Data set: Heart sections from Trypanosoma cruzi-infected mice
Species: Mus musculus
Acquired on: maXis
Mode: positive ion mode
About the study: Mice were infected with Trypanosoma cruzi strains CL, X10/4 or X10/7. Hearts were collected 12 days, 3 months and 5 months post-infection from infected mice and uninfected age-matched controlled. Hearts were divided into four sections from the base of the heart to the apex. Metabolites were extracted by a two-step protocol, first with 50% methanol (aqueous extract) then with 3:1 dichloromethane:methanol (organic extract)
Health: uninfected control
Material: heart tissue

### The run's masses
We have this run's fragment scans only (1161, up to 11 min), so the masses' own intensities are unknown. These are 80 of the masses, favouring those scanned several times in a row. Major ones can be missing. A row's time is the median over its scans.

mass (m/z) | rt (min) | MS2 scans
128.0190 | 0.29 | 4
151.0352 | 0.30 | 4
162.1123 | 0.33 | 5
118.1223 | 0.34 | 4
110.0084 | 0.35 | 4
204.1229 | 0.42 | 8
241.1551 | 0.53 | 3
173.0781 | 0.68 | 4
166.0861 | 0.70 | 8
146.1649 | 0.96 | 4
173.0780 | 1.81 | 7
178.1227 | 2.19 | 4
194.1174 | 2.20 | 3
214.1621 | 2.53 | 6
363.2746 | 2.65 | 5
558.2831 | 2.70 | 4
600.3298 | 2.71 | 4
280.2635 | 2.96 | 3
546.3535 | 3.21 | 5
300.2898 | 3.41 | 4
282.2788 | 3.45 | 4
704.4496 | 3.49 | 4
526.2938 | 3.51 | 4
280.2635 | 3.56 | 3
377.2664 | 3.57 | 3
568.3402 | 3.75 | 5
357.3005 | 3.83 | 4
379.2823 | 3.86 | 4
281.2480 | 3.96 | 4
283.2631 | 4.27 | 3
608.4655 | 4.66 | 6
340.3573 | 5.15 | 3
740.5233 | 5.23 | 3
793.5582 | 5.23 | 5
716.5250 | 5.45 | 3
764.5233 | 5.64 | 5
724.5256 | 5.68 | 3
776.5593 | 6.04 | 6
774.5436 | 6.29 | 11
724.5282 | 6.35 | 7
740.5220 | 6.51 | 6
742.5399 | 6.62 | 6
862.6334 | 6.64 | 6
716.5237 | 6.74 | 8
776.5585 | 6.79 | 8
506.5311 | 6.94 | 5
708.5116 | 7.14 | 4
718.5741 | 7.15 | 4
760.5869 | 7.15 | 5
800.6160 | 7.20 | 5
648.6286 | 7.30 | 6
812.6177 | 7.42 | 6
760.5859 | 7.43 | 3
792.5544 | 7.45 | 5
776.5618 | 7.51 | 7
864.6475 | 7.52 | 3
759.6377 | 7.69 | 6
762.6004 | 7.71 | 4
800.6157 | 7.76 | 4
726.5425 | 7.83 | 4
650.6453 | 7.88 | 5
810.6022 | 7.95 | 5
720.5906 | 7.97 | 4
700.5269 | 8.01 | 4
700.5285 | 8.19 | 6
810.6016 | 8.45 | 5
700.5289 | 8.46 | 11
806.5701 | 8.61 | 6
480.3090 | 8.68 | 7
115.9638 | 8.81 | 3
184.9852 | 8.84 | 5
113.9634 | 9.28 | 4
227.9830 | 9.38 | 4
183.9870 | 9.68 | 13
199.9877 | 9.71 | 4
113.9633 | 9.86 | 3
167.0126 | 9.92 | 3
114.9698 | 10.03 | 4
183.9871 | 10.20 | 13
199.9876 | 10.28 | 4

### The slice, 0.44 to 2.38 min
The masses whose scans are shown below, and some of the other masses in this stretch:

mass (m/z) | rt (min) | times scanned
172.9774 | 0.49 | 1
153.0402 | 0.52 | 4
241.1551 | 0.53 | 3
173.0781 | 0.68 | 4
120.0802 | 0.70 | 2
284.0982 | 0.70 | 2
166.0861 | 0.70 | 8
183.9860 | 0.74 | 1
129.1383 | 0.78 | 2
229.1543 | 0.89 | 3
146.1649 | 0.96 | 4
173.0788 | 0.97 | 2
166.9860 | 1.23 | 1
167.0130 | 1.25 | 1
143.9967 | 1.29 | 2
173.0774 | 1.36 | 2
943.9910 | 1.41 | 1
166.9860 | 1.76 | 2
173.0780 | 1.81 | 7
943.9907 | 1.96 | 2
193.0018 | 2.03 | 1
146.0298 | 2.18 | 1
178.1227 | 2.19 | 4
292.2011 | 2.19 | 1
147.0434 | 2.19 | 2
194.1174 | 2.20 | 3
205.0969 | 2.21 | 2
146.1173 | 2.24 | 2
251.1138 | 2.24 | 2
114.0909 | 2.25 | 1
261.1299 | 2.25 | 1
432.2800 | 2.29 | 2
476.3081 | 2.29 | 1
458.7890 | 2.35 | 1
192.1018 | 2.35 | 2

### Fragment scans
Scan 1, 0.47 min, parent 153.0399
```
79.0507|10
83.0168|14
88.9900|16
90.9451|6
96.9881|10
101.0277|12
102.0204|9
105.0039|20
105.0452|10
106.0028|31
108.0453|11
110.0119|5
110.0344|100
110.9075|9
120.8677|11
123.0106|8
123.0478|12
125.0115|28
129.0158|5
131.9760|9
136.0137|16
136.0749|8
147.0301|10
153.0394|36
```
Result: C5H5N4O2+; most likely C5H4N4O2 as [M+H]+. No structure assigned. (p = 0.70).
Candidates for C5H4N4O2 [M+H]+, with the chance of each: Oxypurinol, O=c1nc2[nH][nH]cc-2c(=O)[nH]1, p=0.33 | not listed, p=0.67
Fragment ions: 153.0394 = C5H5N4O2+ precursor | 110.0344 = C4H4N3O+ (loss of HNCO) | 106.0028 = C4N3O+ (loss of CH5NO)

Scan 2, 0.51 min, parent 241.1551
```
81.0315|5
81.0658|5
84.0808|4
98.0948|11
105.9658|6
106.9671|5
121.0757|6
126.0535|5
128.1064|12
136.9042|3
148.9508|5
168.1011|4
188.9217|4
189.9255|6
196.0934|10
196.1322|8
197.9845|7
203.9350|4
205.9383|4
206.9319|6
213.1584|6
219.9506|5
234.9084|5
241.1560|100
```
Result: Tentative composition C12H21N2O3+. A better scan would help confirm this.

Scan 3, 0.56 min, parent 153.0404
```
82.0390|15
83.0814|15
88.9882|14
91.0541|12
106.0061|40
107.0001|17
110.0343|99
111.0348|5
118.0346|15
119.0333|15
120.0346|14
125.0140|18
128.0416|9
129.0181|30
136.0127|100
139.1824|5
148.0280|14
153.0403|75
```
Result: C5H5N4O2+; most likely C5H4N4O2 as [M+H]+. No structure assigned. (p = 0.91).
Candidates for C5H4N4O2 [M+H]+, with the chance of each: Oxypurinol, O=c1nc2[nH][nH]cc-2c(=O)[nH]1, p=0.33 | not listed, p=0.67
Fragment ions: 153.0403 = C5H5N4O2+ precursor | 110.0343 = C4H4N3O+ (loss of HNCO) | 82.0390 = C3H4N3+ (loss of C2HNO2)

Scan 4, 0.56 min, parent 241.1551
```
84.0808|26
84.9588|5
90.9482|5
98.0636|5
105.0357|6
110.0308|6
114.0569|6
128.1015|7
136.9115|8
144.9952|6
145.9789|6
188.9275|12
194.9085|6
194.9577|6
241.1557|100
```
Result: Tentative composition C12H21N2O3+. A better scan would help confirm this.

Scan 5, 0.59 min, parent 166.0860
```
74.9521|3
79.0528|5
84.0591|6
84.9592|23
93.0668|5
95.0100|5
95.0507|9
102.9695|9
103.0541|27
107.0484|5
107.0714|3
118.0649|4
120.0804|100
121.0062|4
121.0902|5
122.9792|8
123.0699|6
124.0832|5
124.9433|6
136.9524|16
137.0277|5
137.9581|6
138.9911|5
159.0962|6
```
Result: C9H12NO2+; most likely C9H11NO2 as [M+H]+. No structure assigned. (p = 0.90).
Candidates, with the chance of each: Phenylalanine, NC(Cc1ccccc1)C(=O)O as [M+H]+, p=0.10 | Cinnamic acid, O=C(O)C=Cc1ccccc1 as [M+NH4]+, p=0.07 | not listed, p=0.83
Fragment ions: 120.0804 = C8H10N+ (loss of CH2O2) | 107.0484 = C7H7O+ (loss of C2H5NO) | 103.0541 = C8H7+ (loss of CH5NO2) | 79.0528 = C6H7+ (loss of C3H5NO2)

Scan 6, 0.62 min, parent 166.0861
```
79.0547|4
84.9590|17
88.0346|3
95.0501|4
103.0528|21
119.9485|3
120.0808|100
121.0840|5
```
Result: Likely Phenylalanine, NC(Cc1ccccc1)C(=O)O (C9H11NO2, [M+H]+). A better scan would help confirm this. (p = 0.75).
Candidates for C9H11NO2 [M+H]+, with the chance of each: Phenylalanine, NC(Cc1ccccc1)C(=O)O, p=0.75 | not listed, p=0.25
Fragment ions: 120.0808 = C8H10N+ phenylalanine immonium | 103.0528 = C8H7+ (loss of CH5NO2) | 95.0501 = C6H7O+ (loss of C3H5NO) | 79.0547 = C6H7+ from *c1ccccc1

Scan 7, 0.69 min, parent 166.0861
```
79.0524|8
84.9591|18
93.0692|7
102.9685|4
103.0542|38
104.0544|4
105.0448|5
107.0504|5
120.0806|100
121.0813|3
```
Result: Level 2: Phenylalanine | C9H11NO2 | [M+H]+ | O=C(O)C(N)Cc1ccccc1. Class: Organic acids and derivatives / Carboxylic acids and derivatives.
Fragment ions: 120.0806 = C8H10N+ phenylalanine immonium | 103.0542 = C8H7+ (loss of CH5NO2) | 93.0692 = C7H9+ from *Cc1ccccc1

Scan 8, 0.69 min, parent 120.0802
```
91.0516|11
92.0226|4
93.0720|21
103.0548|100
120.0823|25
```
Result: The ion is C8H10N+. May be an in-source fragment. (p = 1.00).
Fragment ions: 103.0548 = C8H7+ (loss of NH3)

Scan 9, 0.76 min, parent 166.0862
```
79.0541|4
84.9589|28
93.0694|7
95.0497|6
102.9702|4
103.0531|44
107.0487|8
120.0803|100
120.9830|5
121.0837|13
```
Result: C9H11NO2, seen as [M+H]+; assigned to Phenylalanine, NC(Cc1ccccc1)C(=O)O. (p = 0.91). Likely class: Carboxylic acids and derivatives.
Candidates for C9H11NO2 [M+H]+, with the chance of each: Phenylalanine, NC(Cc1ccccc1)C(=O)O, p=0.91 | not listed, p=0.09
Fragment ions: 120.0803 = C8H10N+ phenylalanine immonium | 107.0487 = C7H7O+ (loss of C2H5NO) | 103.0531 = C8H7+ (loss of CH5NO2) | 95.0497 = C6H7O+ (loss of C3H5NO) | 93.0694 = C7H9+ from *Cc1ccccc1 | 79.0541 = C6H7+ from *c1ccccc1

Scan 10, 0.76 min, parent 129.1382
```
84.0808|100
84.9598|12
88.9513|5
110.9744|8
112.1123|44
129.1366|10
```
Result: C7H17N2+; most likely C7H16N2 as [M+H]+. No structure assigned. (p = 0.94).
Candidates for C7H16N2 [M+H]+, with the chance of each: (1-ethylpyrrolidin-2-yl)methanamine, CCN1CCCC1CN, p=0.07 | 1-Methylpyrrolidine-2-ethylamine, CN1CCCC1CCN, p=0.04 | 1-N',1-N',2-trimethylcyclobutane-1,1-diamine, CC1CCC1(N)N(C)C, p=0.04 | not listed, p=0.85
Fragment ions: 112.1123 = C7H14N+ (loss of NH3) | 84.0808 = C5H10N+ (loss of C2H7N)

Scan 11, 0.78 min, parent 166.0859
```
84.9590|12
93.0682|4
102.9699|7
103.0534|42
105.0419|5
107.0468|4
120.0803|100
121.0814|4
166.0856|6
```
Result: Level 2: Phenylalanine | C9H11NO2 | [M+H]+ | NC(Cc1ccccc1)C(=O)O. Compound class: Carboxylic acids and derivatives.
Fragment ions: 166.0856 = C9H12NO2+ precursor | 120.0803 = C8H10N+ phenylalanine immonium | 103.0534 = C8H7+ (loss of CH5NO2)

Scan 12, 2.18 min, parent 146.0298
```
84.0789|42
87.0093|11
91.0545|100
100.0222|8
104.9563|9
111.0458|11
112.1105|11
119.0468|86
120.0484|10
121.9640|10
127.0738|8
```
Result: Unassigned.

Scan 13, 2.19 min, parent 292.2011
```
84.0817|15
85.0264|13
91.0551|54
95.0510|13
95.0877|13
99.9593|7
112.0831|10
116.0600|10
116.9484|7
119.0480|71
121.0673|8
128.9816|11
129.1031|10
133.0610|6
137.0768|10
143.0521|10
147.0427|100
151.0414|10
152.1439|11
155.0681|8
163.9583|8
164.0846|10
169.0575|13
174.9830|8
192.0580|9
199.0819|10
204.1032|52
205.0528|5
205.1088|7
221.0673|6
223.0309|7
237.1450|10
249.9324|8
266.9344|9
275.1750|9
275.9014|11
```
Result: Candidate ion formulas, none certain: C16H26N3O2+, score 0.76. Top candidate: [M+H]+ of C16H25N3O2. If C16H26N3O2+: assigned product ions: 275.1750 C16H23N2O2+, 152.1439 C10H18N+, 147.0427 C9H7O2+, 119.0480 C8H7O+, 91.0551 C7H7+, 84.0817 C5H10N+.

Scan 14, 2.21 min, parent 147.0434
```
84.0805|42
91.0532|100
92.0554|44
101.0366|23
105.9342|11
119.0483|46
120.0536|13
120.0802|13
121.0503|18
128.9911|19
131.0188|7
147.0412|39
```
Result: Precursor loses CO to 119.0483, CH2O2 to 101.0366. Low-mass fragments fit 84.0805 C5H10N+. Commonly read as 84.0805 (lysine or pipecolate immonium), though other structures fit.

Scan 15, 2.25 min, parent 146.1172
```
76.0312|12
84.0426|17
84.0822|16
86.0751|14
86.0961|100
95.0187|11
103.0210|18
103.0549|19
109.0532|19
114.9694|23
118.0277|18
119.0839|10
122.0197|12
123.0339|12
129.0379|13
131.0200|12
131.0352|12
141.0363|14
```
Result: The ion is C7H16NO2+. Some main peaks are unassigned, so the spectrum may be mixed.

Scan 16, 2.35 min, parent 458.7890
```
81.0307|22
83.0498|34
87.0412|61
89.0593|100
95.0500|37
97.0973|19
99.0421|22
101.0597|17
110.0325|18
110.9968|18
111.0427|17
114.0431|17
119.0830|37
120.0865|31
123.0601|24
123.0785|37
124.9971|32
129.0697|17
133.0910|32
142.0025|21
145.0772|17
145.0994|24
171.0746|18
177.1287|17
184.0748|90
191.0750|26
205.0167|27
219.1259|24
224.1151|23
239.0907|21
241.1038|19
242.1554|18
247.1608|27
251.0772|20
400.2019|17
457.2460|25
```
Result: Low-mass fragments fit 129.0697 C10H9+, 95.0500 C6H7O+, 89.0593 C4H9O2+, 83.0498 C5H7O+. Commonly read as 89.0593 (polyethylene glycol unit), though other structures fit.

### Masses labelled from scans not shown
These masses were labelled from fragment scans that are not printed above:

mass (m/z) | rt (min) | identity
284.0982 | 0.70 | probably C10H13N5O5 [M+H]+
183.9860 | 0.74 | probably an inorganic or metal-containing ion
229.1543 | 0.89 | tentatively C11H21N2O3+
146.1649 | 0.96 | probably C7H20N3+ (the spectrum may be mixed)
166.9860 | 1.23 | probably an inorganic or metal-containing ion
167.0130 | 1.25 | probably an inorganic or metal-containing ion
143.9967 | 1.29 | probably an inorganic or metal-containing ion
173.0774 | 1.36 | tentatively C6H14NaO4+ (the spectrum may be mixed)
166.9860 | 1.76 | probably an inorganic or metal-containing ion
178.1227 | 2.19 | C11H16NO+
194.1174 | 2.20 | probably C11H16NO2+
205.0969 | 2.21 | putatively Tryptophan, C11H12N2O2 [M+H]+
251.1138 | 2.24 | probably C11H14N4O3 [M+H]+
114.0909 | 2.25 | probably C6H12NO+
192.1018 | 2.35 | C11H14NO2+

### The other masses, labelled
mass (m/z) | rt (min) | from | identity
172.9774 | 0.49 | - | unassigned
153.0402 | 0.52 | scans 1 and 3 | probably C5H4N4O2 [M+H]+
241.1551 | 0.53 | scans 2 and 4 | tentatively C12H21N2O3+
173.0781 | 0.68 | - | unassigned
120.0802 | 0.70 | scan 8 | C8H10N+
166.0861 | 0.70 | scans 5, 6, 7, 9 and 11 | likely Phenylalanine, C9H11NO2 [M+H]+
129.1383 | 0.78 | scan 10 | probably C7H16N2 [M+H]+
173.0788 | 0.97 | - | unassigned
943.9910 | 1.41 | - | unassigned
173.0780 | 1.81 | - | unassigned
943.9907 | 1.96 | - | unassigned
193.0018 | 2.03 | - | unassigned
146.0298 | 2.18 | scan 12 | unassigned
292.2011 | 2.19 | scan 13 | unassigned
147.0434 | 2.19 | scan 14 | unassigned
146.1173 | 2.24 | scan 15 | probably C7H16NO2+ (the spectrum may be mixed)
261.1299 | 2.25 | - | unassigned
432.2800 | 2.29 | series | probably a PEG-type polymer or detergent, in a series 44.026 Da apart in neutral mass
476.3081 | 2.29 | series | probably a PEG-type polymer or detergent, in a series 44.026 Da apart in neutral mass
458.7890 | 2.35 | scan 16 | unassigned